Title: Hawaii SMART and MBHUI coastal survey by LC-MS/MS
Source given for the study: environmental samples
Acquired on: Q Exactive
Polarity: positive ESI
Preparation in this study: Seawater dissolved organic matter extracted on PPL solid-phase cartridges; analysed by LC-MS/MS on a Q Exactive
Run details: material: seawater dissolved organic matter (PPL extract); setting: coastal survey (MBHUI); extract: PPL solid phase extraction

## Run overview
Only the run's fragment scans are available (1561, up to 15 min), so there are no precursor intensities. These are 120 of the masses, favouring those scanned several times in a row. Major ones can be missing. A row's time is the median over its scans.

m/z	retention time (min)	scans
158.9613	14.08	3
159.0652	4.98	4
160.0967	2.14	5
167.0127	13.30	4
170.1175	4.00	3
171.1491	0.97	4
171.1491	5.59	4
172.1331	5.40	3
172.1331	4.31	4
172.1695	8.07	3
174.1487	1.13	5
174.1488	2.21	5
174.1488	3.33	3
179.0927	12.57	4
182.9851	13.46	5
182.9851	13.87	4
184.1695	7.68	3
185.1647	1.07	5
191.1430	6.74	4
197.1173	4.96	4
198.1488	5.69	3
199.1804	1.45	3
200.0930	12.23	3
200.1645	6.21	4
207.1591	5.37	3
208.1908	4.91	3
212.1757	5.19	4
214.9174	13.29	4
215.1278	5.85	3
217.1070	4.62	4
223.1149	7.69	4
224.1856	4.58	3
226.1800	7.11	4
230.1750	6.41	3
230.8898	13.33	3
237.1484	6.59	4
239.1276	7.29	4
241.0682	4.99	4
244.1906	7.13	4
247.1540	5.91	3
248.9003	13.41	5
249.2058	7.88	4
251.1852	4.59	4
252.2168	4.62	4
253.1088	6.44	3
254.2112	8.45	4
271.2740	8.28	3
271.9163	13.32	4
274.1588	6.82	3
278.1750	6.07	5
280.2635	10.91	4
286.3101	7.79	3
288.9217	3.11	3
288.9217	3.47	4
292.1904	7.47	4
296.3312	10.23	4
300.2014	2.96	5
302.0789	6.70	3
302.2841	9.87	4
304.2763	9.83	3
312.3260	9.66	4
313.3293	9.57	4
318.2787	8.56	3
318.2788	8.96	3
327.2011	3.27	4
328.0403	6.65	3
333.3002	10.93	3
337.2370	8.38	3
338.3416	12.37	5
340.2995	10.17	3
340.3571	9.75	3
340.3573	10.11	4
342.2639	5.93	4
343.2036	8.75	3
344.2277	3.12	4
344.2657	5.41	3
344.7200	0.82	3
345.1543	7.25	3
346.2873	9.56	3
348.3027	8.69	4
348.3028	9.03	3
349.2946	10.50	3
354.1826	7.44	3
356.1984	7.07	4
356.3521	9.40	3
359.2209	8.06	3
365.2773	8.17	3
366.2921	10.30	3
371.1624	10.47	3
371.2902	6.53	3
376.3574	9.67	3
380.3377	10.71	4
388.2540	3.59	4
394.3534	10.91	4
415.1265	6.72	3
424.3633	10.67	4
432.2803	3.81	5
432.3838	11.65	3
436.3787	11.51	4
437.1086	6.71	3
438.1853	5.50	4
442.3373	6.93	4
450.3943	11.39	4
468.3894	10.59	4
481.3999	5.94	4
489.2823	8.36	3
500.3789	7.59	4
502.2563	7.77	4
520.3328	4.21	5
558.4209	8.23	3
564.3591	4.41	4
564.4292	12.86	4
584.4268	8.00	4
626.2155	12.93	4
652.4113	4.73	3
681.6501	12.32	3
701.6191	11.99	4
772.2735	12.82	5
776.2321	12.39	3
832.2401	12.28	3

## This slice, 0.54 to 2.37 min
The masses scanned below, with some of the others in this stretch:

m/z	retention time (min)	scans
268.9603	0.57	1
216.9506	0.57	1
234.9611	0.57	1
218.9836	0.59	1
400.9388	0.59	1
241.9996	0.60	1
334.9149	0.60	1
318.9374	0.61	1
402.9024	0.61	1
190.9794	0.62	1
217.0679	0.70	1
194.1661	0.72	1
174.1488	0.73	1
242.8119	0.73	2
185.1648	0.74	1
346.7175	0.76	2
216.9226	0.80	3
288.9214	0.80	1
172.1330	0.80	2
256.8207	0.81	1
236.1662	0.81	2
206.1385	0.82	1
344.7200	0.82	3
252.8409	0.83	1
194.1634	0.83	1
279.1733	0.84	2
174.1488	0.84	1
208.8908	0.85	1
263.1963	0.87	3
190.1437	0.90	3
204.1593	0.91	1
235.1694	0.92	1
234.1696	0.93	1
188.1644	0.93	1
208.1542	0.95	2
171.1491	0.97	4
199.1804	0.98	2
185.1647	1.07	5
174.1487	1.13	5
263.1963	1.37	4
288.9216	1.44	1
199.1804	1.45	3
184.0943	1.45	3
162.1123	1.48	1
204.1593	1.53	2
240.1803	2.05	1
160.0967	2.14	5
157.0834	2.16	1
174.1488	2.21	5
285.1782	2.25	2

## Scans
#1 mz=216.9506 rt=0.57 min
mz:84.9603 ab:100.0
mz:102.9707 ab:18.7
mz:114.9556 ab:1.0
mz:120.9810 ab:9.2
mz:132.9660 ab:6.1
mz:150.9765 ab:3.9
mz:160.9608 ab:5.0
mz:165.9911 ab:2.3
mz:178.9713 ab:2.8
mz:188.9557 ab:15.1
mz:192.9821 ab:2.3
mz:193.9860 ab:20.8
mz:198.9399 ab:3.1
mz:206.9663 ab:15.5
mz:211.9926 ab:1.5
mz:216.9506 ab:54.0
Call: Likely inorganic or metal-containing ion. (p = 0.80)

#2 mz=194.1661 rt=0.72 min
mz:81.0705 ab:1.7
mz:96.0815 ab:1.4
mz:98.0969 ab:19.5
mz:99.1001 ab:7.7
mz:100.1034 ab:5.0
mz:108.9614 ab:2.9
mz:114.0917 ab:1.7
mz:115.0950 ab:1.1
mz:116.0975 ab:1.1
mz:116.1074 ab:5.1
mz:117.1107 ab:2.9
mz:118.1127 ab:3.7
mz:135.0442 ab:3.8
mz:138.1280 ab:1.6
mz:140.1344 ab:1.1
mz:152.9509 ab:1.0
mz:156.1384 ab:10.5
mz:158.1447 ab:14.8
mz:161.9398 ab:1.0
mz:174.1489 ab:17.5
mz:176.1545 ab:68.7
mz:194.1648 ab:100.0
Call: Neutral losses: 2 H2O to 158.1447. Composition C9H22NO3+; not identified further. What was isolated is the M+2 isotope of that ion.

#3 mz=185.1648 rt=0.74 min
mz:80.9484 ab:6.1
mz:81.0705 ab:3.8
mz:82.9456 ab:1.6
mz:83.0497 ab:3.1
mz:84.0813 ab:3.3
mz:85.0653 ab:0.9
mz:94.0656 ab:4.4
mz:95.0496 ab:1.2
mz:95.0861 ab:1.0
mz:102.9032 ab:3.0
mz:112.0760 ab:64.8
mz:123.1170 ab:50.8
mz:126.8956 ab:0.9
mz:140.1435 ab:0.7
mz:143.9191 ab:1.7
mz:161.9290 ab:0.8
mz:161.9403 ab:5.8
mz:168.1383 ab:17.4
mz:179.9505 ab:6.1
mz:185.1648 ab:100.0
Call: Composition C10H21N2O+; not identified further. (p = 1.00)

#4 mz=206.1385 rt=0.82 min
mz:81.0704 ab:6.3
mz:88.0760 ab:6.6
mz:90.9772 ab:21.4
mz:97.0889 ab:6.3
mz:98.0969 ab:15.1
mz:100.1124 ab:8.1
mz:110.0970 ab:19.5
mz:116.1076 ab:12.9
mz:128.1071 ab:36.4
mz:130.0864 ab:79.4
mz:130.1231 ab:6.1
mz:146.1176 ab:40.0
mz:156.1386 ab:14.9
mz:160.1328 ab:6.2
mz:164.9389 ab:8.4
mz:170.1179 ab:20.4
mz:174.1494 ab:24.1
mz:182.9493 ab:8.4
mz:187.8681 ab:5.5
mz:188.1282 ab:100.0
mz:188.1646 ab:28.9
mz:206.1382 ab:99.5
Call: C9H20NO4+; most likely C9H19NO4 as [M+H]+. No structure assigned. (p = 0.86).
Ranked candidates for C9H19NO4 [M+H]+: CCC(C)C(NC(C)C(O)O)C(=O)O, p=0.45; CC(C)CC(NC(C)C(O)O)C(=O)O, p=0.19; none of these, p=0.36

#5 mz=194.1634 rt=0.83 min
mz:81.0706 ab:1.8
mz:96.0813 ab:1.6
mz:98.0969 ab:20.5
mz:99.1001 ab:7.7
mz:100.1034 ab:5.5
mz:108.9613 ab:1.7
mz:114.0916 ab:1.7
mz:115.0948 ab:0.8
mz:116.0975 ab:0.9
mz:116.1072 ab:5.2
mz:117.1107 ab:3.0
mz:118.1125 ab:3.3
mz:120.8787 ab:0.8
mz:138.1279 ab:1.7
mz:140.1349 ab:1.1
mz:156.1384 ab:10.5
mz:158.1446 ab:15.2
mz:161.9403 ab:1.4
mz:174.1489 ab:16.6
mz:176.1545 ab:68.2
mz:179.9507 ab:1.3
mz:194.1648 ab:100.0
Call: Neutral losses: H2O to 176.1545. Fragments with one fitting formula: 98.0969 C6H12N+. No formula scored well. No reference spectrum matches.

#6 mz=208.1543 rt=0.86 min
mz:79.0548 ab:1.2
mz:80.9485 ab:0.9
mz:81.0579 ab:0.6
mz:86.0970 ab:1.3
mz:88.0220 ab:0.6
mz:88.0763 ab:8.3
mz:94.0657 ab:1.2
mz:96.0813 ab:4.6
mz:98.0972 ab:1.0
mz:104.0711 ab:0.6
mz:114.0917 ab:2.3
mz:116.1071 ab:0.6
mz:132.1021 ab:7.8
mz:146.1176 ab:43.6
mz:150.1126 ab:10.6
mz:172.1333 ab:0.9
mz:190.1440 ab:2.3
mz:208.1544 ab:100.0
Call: Composition C9H22NO4+; not identified further. (p = 0.99)

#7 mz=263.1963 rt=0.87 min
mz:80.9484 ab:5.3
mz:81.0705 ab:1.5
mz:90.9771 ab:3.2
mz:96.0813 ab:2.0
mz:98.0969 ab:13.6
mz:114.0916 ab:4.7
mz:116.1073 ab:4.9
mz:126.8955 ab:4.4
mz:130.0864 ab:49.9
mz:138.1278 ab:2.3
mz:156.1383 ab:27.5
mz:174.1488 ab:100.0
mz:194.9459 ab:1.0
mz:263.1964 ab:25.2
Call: C12H27N2O4+; most likely C12H26N2O4 as [M+H]+. No structure assigned. (p = 0.98)

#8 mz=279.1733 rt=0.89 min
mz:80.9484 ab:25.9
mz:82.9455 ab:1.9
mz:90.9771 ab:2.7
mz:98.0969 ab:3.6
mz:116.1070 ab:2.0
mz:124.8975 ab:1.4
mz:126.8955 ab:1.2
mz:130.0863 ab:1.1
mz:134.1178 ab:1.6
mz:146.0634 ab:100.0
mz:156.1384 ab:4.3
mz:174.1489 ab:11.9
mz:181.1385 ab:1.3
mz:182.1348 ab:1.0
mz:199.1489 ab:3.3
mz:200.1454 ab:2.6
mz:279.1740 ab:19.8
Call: Ranked ion formulas (unconfirmed): C12H27N2O3S+ 0.45. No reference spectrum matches.

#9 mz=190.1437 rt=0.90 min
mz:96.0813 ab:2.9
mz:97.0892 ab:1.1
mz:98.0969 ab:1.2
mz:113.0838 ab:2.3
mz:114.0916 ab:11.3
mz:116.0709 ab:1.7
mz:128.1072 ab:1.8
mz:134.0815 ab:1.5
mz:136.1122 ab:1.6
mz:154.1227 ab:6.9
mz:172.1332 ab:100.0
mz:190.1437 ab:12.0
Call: C9H20NO3+; most likely C9H19NO3 as [M+H]+. No structure assigned. (p = 0.99)

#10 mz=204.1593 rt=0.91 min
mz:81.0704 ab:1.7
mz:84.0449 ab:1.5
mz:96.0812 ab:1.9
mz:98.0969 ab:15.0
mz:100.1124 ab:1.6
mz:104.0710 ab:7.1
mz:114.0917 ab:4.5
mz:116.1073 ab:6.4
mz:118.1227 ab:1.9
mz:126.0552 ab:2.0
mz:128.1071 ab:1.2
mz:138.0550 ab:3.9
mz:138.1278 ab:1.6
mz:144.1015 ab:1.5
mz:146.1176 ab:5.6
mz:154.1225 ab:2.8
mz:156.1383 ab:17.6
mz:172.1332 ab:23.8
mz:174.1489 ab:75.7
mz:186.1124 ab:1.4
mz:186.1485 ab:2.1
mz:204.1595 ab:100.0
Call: Assigned ions: 174.1489 C9H20NO2+, 172.1332 C9H18NO2+, 156.1383 C9H18NO+. Composition C10H22NO3+; not identified further. (p = 0.99)

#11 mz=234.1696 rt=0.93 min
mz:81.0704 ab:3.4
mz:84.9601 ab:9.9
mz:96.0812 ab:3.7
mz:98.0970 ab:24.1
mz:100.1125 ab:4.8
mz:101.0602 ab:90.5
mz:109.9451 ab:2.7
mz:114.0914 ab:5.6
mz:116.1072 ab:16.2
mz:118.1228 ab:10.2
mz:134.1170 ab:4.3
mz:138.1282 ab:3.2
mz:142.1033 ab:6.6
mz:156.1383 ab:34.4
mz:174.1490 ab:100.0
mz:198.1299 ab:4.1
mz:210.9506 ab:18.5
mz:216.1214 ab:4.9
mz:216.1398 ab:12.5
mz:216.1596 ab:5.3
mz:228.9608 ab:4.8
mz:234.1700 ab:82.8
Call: Composition C11H24NO4+; not identified further. (p = 1.00) Likely class: Carboxylic acids and derivatives.

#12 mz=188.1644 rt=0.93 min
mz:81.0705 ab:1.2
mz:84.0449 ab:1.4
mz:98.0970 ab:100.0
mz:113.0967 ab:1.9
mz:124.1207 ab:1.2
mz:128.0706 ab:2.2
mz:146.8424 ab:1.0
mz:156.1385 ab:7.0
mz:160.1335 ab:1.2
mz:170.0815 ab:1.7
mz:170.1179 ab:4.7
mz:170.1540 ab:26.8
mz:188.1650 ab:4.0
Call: Fragment formulas: 170.1540 C10H20NO+, 156.1385 C9H18NO+, 98.0970 C6H12N+. C10H22NO2+; most likely C10H21NO2 as [M+H]+. No structure assigned. (p = 0.71)

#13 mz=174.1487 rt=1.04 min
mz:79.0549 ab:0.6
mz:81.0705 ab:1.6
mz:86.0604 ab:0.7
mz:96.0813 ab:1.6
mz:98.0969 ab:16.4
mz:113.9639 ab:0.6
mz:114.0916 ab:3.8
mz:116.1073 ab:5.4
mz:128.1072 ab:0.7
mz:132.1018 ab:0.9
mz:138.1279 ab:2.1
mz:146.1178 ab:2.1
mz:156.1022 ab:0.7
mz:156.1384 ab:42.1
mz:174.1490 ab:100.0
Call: Composition C9H20NO2+; not identified further. (p = 1.00)

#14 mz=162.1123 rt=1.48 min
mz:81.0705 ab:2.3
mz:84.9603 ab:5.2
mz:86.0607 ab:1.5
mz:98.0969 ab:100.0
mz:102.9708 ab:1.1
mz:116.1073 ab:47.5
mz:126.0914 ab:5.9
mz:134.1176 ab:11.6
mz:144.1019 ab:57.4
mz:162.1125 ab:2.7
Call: Composition C7H16NO3+; not identified further. (p = 1.00) Likely class: Carboxylic acids and derivatives.

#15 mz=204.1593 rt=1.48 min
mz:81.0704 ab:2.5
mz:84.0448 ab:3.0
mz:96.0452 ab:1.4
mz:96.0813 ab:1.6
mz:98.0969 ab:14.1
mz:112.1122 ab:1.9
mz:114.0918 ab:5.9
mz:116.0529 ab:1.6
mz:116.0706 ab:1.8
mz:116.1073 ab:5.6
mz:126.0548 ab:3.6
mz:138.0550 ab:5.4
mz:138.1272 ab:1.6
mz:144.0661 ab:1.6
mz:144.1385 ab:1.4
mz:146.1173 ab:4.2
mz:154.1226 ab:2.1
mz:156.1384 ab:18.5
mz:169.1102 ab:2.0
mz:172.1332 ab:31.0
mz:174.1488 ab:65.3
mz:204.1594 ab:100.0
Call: Composition C10H22NO3+; not identified further. (p = 0.99)

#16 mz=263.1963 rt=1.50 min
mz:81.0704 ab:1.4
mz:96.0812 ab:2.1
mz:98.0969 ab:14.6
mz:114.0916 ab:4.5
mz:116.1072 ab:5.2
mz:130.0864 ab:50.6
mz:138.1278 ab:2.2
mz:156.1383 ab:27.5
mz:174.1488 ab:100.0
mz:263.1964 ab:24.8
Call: C12H27N2O4+; most likely C12H26N2O4 as [M+H]+. No structure assigned. (p = 0.98)

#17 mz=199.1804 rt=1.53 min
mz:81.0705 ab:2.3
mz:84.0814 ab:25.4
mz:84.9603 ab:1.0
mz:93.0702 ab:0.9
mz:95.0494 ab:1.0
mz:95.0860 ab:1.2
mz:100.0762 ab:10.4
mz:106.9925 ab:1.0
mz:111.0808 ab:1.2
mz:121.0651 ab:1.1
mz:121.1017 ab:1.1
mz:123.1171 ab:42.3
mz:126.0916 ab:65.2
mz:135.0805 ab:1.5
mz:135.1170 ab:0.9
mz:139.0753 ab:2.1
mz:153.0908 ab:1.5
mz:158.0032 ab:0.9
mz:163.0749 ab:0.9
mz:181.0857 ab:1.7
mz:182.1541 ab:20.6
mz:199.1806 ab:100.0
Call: Neutral losses: NH3 to 182.1541. Assigned ions: 182.1541 C11H20NO+, 126.0916 C7H12NO+, 123.1171 C9H15+, 100.0762 C5H10NO+, 84.0814 C5H10N+. [M+H]+ of C11H22N2O; best candidate, uncertain: N-(2,2,6,6-tetramethylpiperidin-4-yl)acetamide, CC(=O)NC1CC(C)(C)NC(C)(C)C1. (p = 0.51).
Ranked candidates for C11H22N2O [M+H]+: N-(2,2,6,6-tetramethylpiperidin-4-yl)acetamide, CC(=O)NC1CC(C)(C)NC(C)(C)C1, p=0.51; none of these, p=0.49

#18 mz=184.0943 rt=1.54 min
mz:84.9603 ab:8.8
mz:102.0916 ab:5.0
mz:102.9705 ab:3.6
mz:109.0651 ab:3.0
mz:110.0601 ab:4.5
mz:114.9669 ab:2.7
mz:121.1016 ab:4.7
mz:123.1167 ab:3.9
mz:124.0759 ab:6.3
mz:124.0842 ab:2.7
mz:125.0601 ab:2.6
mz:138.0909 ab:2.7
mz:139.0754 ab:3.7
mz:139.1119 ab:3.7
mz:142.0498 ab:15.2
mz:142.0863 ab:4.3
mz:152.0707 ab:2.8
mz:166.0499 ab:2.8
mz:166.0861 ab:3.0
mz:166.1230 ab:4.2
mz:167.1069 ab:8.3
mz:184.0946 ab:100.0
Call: Composition C7H15NNaO3+; not identified further. This ion alone may not settle the call.

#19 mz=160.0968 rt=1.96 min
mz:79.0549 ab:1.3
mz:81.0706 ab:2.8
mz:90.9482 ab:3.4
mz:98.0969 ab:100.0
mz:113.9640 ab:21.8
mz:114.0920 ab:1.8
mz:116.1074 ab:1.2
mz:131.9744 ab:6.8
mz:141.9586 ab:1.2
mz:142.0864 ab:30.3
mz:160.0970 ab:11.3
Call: C7H14NO3+; most likely C7H13NO3 as [M+H]+. No structure assigned. (p = 0.93).
Ranked candidates for C7H13NO3 [M+H]+: 7-amino-3-oxoheptanoic acid, NCCCCC(=O)CC(=O)O, p=0.10; none of these, p=0.90

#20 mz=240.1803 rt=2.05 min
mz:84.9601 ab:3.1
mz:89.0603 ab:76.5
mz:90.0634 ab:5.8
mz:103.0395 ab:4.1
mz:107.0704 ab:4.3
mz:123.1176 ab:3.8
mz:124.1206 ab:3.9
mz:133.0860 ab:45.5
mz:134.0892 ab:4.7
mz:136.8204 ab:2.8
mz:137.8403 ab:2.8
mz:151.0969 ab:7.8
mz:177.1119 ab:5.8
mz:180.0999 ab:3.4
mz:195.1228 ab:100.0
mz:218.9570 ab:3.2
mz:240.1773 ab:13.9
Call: Neutral losses: C2H7N to 195.1228. Assigned ions: 195.1228 C8H19O5+, 89.0603 C4H9O2+. [M+NH4]+ of C10H22O5, probably 3,6,9,12-Tetraoxatetradecan-1-ol, CCOCCOCCOCCOCCO. (p = 0.72).
Ranked candidates for C10H22O5 [M+NH4]+: 3,6,9,12-Tetraoxatetradecan-1-ol, CCOCCOCCOCCOCCO, p=0.72; none of these, p=0.28

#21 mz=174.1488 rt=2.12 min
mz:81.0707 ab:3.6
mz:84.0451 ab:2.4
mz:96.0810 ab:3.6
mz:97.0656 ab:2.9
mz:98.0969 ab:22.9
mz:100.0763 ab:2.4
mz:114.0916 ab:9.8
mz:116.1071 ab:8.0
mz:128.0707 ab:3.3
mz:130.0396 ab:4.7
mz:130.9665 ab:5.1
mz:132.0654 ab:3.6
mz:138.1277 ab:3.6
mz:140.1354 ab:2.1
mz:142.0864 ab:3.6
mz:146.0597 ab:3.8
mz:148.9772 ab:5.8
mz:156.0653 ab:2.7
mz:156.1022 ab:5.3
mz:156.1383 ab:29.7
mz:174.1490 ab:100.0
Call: Assigned product ions: 156.1383 C9H18NO+, 114.0916 C6H12NO+, 98.0969 C6H12N+. C9H20NO2+; most likely C9H19NO2 as [M+H]+. No structure assigned. (p = 0.95).
Ranked candidates: Triisopropanolamine, CC(O)CN(CC(C)O)CC(C)O as [M+H-H2O]+, p=0.07; CC(=O)CC(C)NCCCCO as [M+H]+ (in silico), p=0.03; none of these, p=0.90

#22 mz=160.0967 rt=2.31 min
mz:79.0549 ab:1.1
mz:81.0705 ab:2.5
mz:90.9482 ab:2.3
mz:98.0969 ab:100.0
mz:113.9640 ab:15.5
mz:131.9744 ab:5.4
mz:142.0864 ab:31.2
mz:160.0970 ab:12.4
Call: C7H14NO3+; most likely C7H13NO3 as [M+H]+. No structure assigned. (p = 0.93).
Ranked candidates for C7H13NO3 [M+H]+: 7-amino-3-oxoheptanoic acid, NCCCCC(=O)CC(=O)O, p=0.10; none of these, p=0.90

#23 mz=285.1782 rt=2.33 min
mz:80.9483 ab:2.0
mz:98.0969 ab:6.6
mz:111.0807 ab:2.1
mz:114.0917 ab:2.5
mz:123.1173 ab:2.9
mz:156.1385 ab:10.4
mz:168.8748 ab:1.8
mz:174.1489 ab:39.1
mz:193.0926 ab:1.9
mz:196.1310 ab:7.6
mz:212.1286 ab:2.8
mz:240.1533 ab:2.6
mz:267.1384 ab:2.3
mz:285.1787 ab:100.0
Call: C12H26N2NaO4+; most likely C12H26N2O4 as [M+Na]+. No structure assigned. This ion alone may not settle the call. (p = 0.91)

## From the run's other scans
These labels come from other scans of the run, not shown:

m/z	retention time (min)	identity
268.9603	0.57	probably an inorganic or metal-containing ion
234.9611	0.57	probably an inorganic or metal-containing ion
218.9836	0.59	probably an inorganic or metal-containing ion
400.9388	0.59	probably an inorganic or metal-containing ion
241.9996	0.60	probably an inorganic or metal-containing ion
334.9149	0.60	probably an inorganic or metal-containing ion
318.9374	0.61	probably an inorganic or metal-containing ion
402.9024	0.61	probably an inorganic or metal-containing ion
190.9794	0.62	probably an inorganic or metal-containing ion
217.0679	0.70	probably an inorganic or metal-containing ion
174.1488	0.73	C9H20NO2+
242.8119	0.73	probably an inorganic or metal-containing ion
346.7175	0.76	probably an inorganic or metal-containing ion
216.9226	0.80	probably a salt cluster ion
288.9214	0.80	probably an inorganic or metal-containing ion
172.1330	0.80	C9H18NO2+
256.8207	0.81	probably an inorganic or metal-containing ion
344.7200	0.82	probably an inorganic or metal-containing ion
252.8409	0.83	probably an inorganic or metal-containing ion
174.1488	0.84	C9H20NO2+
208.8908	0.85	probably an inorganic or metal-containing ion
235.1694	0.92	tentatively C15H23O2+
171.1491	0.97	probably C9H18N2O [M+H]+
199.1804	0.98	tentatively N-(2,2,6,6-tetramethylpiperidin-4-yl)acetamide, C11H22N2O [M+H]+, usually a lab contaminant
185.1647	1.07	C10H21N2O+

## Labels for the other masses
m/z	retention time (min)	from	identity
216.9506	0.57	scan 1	probably an inorganic or metal-containing ion
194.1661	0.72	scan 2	perhaps an isotope peak of C9H22NO3+
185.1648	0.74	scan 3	C10H21N2O+
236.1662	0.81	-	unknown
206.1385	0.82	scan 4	probably C9H19NO4 [M+H]+
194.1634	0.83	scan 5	unknown
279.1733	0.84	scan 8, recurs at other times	unknown (perhaps background, or a peak's tail)
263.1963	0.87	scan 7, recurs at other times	probably C12H26N2O4 [M+H]+ (perhaps background, or a peak's tail)
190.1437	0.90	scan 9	probably C9H19NO3 [M+H]+
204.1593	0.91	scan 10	C10H22NO3+
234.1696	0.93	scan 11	C11H24NO4+
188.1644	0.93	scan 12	probably C10H21NO2 [M+H]+
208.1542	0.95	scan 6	C9H22NO4+
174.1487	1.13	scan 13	C9H20NO2+
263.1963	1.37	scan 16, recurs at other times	probably C12H26N2O4 [M+H]+ (perhaps background, or a peak's tail)
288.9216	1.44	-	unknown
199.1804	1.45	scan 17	tentatively N-(2,2,6,6-tetramethylpiperidin-4-yl)acetamide, C11H22N2O [M+H]+, usually a lab contaminant
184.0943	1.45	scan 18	probably C7H15NNaO3+
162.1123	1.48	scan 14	C7H16NO3+
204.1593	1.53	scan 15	C10H22NO3+
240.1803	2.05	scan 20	likely 3,6,9,12-Tetraoxatetradecan-1-ol, C10H22O5 [M+NH4]+, usually a lab contaminant
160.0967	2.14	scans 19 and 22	probably C7H13NO3 [M+H]+
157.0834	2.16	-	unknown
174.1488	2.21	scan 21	probably C9H19NO2 [M+H]+
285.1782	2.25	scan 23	probably C12H26N2O4 [M+Na]+